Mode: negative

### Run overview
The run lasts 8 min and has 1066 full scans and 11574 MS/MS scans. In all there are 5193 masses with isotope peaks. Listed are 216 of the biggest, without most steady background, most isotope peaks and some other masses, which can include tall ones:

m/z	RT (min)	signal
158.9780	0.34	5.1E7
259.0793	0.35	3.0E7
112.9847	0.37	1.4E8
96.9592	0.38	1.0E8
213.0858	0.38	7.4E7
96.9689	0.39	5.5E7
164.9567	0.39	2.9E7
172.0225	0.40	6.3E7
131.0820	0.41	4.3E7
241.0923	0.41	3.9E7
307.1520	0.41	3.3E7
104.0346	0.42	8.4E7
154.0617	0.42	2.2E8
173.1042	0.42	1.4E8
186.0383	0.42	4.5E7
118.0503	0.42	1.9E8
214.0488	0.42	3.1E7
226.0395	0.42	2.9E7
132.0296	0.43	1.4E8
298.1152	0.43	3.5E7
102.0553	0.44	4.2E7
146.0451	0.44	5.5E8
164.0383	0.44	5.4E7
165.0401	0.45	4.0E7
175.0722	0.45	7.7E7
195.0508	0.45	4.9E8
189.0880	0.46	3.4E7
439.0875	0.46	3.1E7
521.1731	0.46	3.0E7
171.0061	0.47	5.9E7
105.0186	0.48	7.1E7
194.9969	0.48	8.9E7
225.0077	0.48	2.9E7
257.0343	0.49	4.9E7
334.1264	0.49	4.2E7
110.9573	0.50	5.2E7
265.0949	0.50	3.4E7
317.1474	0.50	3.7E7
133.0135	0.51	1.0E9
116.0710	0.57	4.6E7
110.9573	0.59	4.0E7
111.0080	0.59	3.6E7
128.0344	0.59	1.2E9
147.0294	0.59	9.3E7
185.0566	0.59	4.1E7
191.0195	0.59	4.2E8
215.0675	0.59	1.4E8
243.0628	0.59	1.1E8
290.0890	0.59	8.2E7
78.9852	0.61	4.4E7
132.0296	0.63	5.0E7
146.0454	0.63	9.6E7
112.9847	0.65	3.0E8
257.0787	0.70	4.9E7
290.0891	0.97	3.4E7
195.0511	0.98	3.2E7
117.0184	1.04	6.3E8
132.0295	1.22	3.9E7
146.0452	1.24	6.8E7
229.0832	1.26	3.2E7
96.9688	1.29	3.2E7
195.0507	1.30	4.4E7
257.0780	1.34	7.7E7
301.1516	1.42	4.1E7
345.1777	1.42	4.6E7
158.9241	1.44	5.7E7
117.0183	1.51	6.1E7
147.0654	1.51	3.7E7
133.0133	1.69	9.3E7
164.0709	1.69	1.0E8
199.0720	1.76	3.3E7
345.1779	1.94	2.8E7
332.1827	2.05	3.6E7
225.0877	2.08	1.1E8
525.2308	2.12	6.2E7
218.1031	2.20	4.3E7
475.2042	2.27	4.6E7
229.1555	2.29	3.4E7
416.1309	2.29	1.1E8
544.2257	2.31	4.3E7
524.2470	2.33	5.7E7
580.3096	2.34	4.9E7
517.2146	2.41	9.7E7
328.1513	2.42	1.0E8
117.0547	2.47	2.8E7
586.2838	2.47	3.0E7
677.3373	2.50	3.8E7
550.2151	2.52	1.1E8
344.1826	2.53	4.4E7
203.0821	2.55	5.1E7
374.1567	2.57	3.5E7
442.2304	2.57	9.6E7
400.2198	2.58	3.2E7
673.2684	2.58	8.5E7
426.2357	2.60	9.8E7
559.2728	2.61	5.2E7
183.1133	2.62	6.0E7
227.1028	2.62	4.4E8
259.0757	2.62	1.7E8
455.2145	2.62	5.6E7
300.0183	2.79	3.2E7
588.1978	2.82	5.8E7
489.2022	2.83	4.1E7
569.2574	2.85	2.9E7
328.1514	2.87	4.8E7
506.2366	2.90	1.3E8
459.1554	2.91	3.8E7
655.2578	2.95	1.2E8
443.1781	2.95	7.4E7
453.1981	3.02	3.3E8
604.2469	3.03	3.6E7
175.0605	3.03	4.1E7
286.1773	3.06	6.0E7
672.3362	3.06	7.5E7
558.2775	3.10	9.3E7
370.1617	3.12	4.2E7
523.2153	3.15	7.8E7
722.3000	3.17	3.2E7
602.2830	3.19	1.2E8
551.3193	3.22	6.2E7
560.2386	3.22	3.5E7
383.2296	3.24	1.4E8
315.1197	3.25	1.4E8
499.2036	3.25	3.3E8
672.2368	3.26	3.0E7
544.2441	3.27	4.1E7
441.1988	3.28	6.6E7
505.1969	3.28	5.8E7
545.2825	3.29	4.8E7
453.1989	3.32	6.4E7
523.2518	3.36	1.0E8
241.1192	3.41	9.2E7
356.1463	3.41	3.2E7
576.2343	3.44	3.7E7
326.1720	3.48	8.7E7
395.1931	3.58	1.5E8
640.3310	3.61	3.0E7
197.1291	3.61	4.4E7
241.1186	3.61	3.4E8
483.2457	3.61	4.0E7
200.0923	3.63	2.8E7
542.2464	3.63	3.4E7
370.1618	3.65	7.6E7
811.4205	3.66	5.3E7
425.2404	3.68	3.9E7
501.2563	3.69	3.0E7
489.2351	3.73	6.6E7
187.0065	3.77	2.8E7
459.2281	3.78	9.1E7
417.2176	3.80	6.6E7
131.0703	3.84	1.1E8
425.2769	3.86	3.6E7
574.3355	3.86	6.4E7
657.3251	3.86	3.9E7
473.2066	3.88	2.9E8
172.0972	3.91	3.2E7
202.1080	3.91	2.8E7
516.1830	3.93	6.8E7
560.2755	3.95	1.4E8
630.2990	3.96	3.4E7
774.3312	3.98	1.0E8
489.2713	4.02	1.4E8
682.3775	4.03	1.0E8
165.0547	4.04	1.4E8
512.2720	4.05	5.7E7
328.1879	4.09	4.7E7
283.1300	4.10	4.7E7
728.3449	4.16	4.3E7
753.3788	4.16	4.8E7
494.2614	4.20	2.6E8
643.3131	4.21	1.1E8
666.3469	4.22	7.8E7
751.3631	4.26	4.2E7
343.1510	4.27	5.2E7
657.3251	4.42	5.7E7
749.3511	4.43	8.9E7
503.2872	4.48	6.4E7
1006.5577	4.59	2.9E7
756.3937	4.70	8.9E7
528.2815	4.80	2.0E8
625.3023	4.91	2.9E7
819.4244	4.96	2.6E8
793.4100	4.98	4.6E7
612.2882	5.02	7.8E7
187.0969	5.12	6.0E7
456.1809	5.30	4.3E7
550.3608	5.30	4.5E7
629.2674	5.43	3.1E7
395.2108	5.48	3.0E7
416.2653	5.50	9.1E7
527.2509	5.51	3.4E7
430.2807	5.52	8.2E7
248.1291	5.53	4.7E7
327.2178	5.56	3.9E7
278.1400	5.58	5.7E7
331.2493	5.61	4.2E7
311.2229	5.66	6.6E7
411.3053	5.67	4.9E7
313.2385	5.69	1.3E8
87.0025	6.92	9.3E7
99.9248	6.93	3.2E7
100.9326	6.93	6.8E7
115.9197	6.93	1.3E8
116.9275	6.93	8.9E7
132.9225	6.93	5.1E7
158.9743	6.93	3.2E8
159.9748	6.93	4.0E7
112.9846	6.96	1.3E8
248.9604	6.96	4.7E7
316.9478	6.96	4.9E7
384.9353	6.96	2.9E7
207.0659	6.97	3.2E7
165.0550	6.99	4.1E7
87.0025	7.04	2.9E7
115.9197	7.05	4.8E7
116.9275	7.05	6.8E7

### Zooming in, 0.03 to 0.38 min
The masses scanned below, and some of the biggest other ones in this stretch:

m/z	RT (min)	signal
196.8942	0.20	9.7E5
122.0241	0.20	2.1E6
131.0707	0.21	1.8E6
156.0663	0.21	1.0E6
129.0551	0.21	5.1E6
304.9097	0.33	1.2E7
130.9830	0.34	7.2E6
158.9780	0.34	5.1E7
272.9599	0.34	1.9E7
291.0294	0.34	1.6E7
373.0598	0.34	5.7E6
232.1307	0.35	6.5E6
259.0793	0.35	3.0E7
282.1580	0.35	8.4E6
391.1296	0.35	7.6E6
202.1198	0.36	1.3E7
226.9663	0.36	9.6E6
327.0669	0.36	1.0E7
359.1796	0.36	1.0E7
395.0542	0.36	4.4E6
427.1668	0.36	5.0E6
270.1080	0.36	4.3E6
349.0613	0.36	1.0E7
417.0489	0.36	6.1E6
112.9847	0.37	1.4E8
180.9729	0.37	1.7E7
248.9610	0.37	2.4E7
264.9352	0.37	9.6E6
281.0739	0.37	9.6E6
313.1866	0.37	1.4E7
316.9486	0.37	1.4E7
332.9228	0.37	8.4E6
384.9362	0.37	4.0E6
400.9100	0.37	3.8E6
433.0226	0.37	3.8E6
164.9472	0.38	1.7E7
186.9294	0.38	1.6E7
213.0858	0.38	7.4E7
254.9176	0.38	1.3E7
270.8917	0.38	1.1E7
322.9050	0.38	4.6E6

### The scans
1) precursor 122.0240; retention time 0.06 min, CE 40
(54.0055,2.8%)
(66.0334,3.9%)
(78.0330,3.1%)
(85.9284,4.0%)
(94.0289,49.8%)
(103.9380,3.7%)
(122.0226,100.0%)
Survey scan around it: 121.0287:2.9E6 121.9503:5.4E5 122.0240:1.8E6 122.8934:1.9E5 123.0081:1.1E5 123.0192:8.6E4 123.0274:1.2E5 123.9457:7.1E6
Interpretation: Likely formula C6H5NO2 ([M-H]-, ion C6H4NO2-).
Candidates for C6H5NO2 [M-H]-, with the chance of each: Isonicotinic acid, O=C(O)c1ccncc1, p=0.24; nicotinic acid, O=C(O)c1cccnc1, p=0.10; 1,4-dihydrofuro[3,4-b]pyrrol-6-one, O=C1OCc2cc[nH]c21, p=0.10; 2-hydroxy-4-iminocyclohexa-2,5-dien-1-one, N=C1C=CC(=O)C(O)=C1, p=0.06; 1H-pyrrole-2,5-dicarbaldehyde, O=Cc1ccc(C=O)[nH]1, p=0.05; not listed, p=0.45
Fragment ions: 66.0334: C4H4N- (C2O2 lost); 78.0330: C5H4N- (CO2 lost); 94.0289: C5H4NO- (CO lost); 122.0226: C6H4NO2- precursor

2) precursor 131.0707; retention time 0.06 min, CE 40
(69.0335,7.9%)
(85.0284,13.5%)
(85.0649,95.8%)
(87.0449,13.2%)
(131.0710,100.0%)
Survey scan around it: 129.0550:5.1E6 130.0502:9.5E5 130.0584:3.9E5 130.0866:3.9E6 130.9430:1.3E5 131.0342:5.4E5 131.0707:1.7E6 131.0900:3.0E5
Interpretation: The ion is C6H11O3-.
Fragment ions: 69.0335: C4H5O- (C2H6O2 lost); 85.0284: C4H5O2- (C2H6O lost); 85.0649: C5H9O- (CH2O2 lost); 87.0449: C4H7O2- (C2H4O lost); 131.0710: C6H11O3- precursor

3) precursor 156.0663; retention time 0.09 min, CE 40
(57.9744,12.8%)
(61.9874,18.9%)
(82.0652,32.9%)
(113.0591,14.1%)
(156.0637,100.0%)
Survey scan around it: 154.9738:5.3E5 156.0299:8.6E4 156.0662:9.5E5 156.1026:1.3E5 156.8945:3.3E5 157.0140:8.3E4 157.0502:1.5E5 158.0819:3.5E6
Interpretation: The ion is C7H10NO3-.
Fragment ions: 82.0652: C5H8N- (C2H2O3 lost); 113.0591: C6H9O2- (HNCO lost); 156.0637: C7H10NO3- precursor

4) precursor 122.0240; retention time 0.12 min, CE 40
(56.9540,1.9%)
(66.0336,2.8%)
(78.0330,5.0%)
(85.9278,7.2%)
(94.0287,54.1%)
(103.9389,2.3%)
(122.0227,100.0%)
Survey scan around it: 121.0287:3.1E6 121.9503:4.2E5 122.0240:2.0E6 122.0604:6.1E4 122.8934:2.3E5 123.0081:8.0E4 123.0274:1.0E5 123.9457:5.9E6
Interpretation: Likely formula C6H5NO2 ([M-H]-, ion C6H4NO2-).
Candidates for C6H5NO2 [M-H]-, with the chance of each: Isonicotinic acid, O=C(O)c1ccncc1, p=0.24; nicotinic acid, O=C(O)c1cccnc1, p=0.10; 1,4-dihydrofuro[3,4-b]pyrrol-6-one, O=C1OCc2cc[nH]c21, p=0.10; 2-hydroxy-4-iminocyclohexa-2,5-dien-1-one, N=C1C=CC(=O)C(O)=C1, p=0.06; 1H-pyrrole-2,5-dicarbaldehyde, O=Cc1ccc(C=O)[nH]1, p=0.05; not listed, p=0.45
Fragment ions: 66.0336: C4H4N- (C2O2 lost); 78.0330: C5H4N- (CO2 lost); 94.0287: C5H4NO- (CO lost); 122.0227: C6H4NO2- precursor

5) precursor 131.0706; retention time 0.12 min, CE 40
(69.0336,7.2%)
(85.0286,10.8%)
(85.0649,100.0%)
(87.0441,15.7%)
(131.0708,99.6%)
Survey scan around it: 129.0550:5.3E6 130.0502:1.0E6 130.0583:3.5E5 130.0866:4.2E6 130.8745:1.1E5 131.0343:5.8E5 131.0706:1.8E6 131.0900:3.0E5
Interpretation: The ion is C6H11O3-.
Fragment ions: 69.0336: C4H5O- (C2H6O2 lost); 85.0286: C4H5O2- (C2H6O lost); 85.0649: C5H9O- (CH2O2 lost); 87.0441: C4H7O2- (C2H4O lost); 131.0708: C6H11O3- precursor

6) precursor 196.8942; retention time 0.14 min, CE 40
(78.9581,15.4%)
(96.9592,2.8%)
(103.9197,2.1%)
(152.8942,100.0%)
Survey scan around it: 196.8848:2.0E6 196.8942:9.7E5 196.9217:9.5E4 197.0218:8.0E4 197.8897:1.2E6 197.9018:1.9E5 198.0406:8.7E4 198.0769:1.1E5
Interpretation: Reads as inorganic or metal-containing ion. The spectrum may be mixed.

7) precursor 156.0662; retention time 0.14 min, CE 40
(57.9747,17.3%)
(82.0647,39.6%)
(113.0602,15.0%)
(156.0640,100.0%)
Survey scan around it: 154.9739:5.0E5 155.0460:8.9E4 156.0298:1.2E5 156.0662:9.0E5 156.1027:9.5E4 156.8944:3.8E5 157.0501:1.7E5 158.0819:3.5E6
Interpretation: Likely formula C7H11NO3 ([M-H]-, ion C7H10NO3-).
Candidates for C7H11NO3 [M-H]-, with the chance of each: 4-(2-methylpropyl)-1,3-oxazolidine-2,5-dione, CC(C)CC1NC(=O)OC1=O, p=0.21; 4-butan-2-yl-1,3-oxazolidine-2,5-dione, CCC(C)C1NC(=O)OC1=O, p=0.07; 2-isocyanato-4-methylpentanoic acid, CC(C)CC(N=C=O)C(=O)O, p=0.04; not listed, p=0.68
Fragment ions: 82.0647: C5H8N- (C2H2O3 lost); 113.0602: C6H9O2- (HNCO lost); 156.0640: C7H10NO3- precursor

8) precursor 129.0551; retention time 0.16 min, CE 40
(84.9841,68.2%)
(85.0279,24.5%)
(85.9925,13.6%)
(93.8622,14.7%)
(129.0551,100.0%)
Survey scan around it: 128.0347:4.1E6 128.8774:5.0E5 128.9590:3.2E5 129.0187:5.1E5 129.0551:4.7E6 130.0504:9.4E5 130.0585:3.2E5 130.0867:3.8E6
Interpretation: Best ion formula, uncertain: C6H9O3-.

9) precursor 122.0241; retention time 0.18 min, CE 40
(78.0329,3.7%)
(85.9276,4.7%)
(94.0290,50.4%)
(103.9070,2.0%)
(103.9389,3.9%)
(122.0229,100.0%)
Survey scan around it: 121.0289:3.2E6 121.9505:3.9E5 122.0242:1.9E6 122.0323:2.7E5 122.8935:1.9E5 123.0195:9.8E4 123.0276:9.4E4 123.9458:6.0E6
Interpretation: Likely formula C6H5NO2 ([M-H]-, ion C6H4NO2-).
Candidates for C6H5NO2 [M-H]-, with the chance of each: Isonicotinic acid, O=C(O)c1ccncc1, p=0.24; nicotinic acid, O=C(O)c1cccnc1, p=0.10; 1,4-dihydrofuro[3,4-b]pyrrol-6-one, O=C1OCc2cc[nH]c21, p=0.10; 2-hydroxy-4-iminocyclohexa-2,5-dien-1-one, N=C1C=CC(=O)C(O)=C1, p=0.06; 1H-pyrrole-2,5-dicarbaldehyde, O=Cc1ccc(C=O)[nH]1, p=0.05; not listed, p=0.45
Fragment ions: 78.0329: C5H4N- (CO2 lost); 94.0290: C5H4NO- (CO lost); 122.0229: C6H4NO2- precursor

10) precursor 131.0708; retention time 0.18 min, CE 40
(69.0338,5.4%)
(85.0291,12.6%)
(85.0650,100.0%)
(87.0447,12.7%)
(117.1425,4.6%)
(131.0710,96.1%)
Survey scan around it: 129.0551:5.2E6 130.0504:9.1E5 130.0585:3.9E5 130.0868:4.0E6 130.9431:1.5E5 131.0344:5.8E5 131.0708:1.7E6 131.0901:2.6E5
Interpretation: The ion is C6H11O3-.
Fragment ions: 69.0338: C4H5O- (C2H6O2 lost); 85.0291: C4H5O2- (C2H6O lost); 85.0650: C5H9O- (CH2O2 lost); 87.0447: C4H7O2- (C2H4O lost); 131.0710: C6H11O3- precursor

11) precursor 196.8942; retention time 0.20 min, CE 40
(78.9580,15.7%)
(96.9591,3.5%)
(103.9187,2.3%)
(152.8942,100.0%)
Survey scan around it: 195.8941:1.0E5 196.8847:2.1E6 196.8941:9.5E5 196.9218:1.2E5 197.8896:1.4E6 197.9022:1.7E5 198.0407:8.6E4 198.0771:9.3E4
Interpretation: Reads as inorganic or metal-containing ion. The spectrum may be mixed.

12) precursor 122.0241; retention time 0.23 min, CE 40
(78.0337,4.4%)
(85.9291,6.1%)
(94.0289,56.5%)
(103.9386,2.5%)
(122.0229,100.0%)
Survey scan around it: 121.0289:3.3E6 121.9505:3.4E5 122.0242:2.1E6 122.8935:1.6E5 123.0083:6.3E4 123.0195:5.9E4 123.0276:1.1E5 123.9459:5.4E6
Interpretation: Likely formula C6H5NO2 ([M-H]-, ion C6H4NO2-).
Candidates for C6H5NO2 [M-H]-, with the chance of each: Isonicotinic acid, O=C(O)c1ccncc1, p=0.24; nicotinic acid, O=C(O)c1cccnc1, p=0.10; 1,4-dihydrofuro[3,4-b]pyrrol-6-one, O=C1OCc2cc[nH]c21, p=0.10; 2-hydroxy-4-iminocyclohexa-2,5-dien-1-one, N=C1C=CC(=O)C(O)=C1, p=0.06; 1H-pyrrole-2,5-dicarbaldehyde, O=Cc1ccc(C=O)[nH]1, p=0.05; not listed, p=0.45
Fragment ions: 78.0337: C5H4N- (CO2 lost); 94.0289: C5H4NO- (CO lost); 122.0229: C6H4NO2- precursor

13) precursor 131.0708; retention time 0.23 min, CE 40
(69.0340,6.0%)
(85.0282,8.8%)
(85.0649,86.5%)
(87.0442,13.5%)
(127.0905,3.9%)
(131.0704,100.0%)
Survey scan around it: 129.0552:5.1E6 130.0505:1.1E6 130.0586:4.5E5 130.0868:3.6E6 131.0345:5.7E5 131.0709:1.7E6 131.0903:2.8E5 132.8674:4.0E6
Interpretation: The ion is C6H11O3-.
Fragment ions: 69.0340: C4H5O- (C2H6O2 lost); 85.0282: C4H5O2- (C2H6O lost); 85.0649: C5H9O- (CH2O2 lost); 87.0442: C4H7O2- (C2H4O lost); 131.0704: C6H11O3- precursor

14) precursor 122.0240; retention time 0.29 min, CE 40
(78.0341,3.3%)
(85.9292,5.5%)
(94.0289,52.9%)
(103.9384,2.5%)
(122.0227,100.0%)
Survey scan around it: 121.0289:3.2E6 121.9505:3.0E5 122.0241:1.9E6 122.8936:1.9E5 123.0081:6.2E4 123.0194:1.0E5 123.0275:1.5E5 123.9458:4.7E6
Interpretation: Likely formula C6H5NO2 ([M-H]-, ion C6H4NO2-).
Candidates for C6H5NO2 [M-H]-, with the chance of each: Isonicotinic acid, O=C(O)c1ccncc1, p=0.24; nicotinic acid, O=C(O)c1cccnc1, p=0.10; 1,4-dihydrofuro[3,4-b]pyrrol-6-one, O=C1OCc2cc[nH]c21, p=0.10; 2-hydroxy-4-iminocyclohexa-2,5-dien-1-one, N=C1C=CC(=O)C(O)=C1, p=0.06; 1H-pyrrole-2,5-dicarbaldehyde, O=Cc1ccc(C=O)[nH]1, p=0.05; not listed, p=0.45
Fragment ions: 78.0341: C5H4N- (CO2 lost); 94.0289: C5H4NO- (CO lost); 122.0227: C6H4NO2- precursor

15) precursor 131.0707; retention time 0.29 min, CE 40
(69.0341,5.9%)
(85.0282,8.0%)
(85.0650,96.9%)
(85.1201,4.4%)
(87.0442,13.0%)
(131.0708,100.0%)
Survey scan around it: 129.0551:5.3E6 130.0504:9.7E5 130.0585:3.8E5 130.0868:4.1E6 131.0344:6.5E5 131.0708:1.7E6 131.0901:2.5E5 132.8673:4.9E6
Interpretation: The ion is C6H11O3-.
Fragment ions: 69.0341: C4H5O- (C2H6O2 lost); 85.0282: C4H5O2- (C2H6O lost); 85.0650: C5H9O- (CH2O2 lost); 87.0442: C4H7O2- (C2H4O lost); 131.0708: C6H11O3- precursor

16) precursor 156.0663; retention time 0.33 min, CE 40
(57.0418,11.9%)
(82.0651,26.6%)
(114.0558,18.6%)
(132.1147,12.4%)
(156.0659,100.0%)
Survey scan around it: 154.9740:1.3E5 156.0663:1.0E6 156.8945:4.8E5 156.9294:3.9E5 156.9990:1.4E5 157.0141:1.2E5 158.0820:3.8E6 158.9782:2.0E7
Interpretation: Likely formula C7H11NO3 ([M-H]-, ion C7H10NO3-).
Candidates for C7H11NO3 [M-H]-, with the chance of each: N-acetylproline, CC(=O)N1CCCC1C(=O)O, p=0.14; O=C(O)CCN1C=COCC1 (in silico), p=0.09; not listed, p=0.77
Fragment ions: 82.0651: C5H8N- (C2H2O3 lost); 114.0558: C5H8NO2- (C2H2O lost); 156.0659: C7H10NO3- precursor

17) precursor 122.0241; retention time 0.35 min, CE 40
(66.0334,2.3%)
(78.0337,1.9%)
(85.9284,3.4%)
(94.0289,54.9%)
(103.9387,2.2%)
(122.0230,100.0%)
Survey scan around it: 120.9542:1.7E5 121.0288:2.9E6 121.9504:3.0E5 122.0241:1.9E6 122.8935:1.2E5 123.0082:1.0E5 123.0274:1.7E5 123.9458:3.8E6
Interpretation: Likely formula C6H5NO2 ([M-H]-, ion C6H4NO2-).
Candidates for C6H5NO2 [M-H]-, with the chance of each: Isonicotinic acid, O=C(O)c1ccncc1, p=0.24; nicotinic acid, O=C(O)c1cccnc1, p=0.10; 1,4-dihydrofuro[3,4-b]pyrrol-6-one, O=C1OCc2cc[nH]c21, p=0.10; 2-hydroxy-4-iminocyclohexa-2,5-dien-1-one, N=C1C=CC(=O)C(O)=C1, p=0.06; 1H-pyrrole-2,5-dicarbaldehyde, O=Cc1ccc(C=O)[nH]1, p=0.05; not listed, p=0.45
Fragment ions: 66.0334: C4H4N- (C2O2 lost); 94.0289: C5H4NO- (CO lost); 122.0230: C6H4NO2- precursor

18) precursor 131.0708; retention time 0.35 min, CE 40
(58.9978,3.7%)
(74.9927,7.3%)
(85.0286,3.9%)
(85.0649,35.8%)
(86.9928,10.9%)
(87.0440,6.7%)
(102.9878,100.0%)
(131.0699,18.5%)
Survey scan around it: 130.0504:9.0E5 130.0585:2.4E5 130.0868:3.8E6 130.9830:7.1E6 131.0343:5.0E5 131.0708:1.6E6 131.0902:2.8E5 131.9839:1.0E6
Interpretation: The ion is C6H11O3-. Some main peaks are unassigned, so the spectrum may be mixed. The spectrum may be mixed.

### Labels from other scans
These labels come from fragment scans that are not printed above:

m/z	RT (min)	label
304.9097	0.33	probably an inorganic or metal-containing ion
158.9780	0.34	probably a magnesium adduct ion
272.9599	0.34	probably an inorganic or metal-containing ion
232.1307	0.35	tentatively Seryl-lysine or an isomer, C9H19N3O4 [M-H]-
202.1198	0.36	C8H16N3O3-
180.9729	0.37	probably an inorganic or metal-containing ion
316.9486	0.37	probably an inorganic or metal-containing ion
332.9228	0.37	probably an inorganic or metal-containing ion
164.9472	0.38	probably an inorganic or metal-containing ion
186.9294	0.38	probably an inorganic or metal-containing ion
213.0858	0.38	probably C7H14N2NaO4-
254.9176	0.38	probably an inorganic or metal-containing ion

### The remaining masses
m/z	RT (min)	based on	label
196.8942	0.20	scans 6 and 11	probably an inorganic or metal-containing ion
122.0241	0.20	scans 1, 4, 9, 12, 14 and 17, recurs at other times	probably C6H5NO2 [M-H]- (perhaps background, or a peak's tail)
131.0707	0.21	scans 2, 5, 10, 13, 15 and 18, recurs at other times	C6H11O3- (perhaps background, or a peak's tail)
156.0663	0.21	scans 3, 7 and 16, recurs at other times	probably C7H11NO3 [M-H]- (perhaps background, or a peak's tail)
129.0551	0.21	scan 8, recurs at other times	tentatively C6H9O3- (perhaps background, or a peak's tail)
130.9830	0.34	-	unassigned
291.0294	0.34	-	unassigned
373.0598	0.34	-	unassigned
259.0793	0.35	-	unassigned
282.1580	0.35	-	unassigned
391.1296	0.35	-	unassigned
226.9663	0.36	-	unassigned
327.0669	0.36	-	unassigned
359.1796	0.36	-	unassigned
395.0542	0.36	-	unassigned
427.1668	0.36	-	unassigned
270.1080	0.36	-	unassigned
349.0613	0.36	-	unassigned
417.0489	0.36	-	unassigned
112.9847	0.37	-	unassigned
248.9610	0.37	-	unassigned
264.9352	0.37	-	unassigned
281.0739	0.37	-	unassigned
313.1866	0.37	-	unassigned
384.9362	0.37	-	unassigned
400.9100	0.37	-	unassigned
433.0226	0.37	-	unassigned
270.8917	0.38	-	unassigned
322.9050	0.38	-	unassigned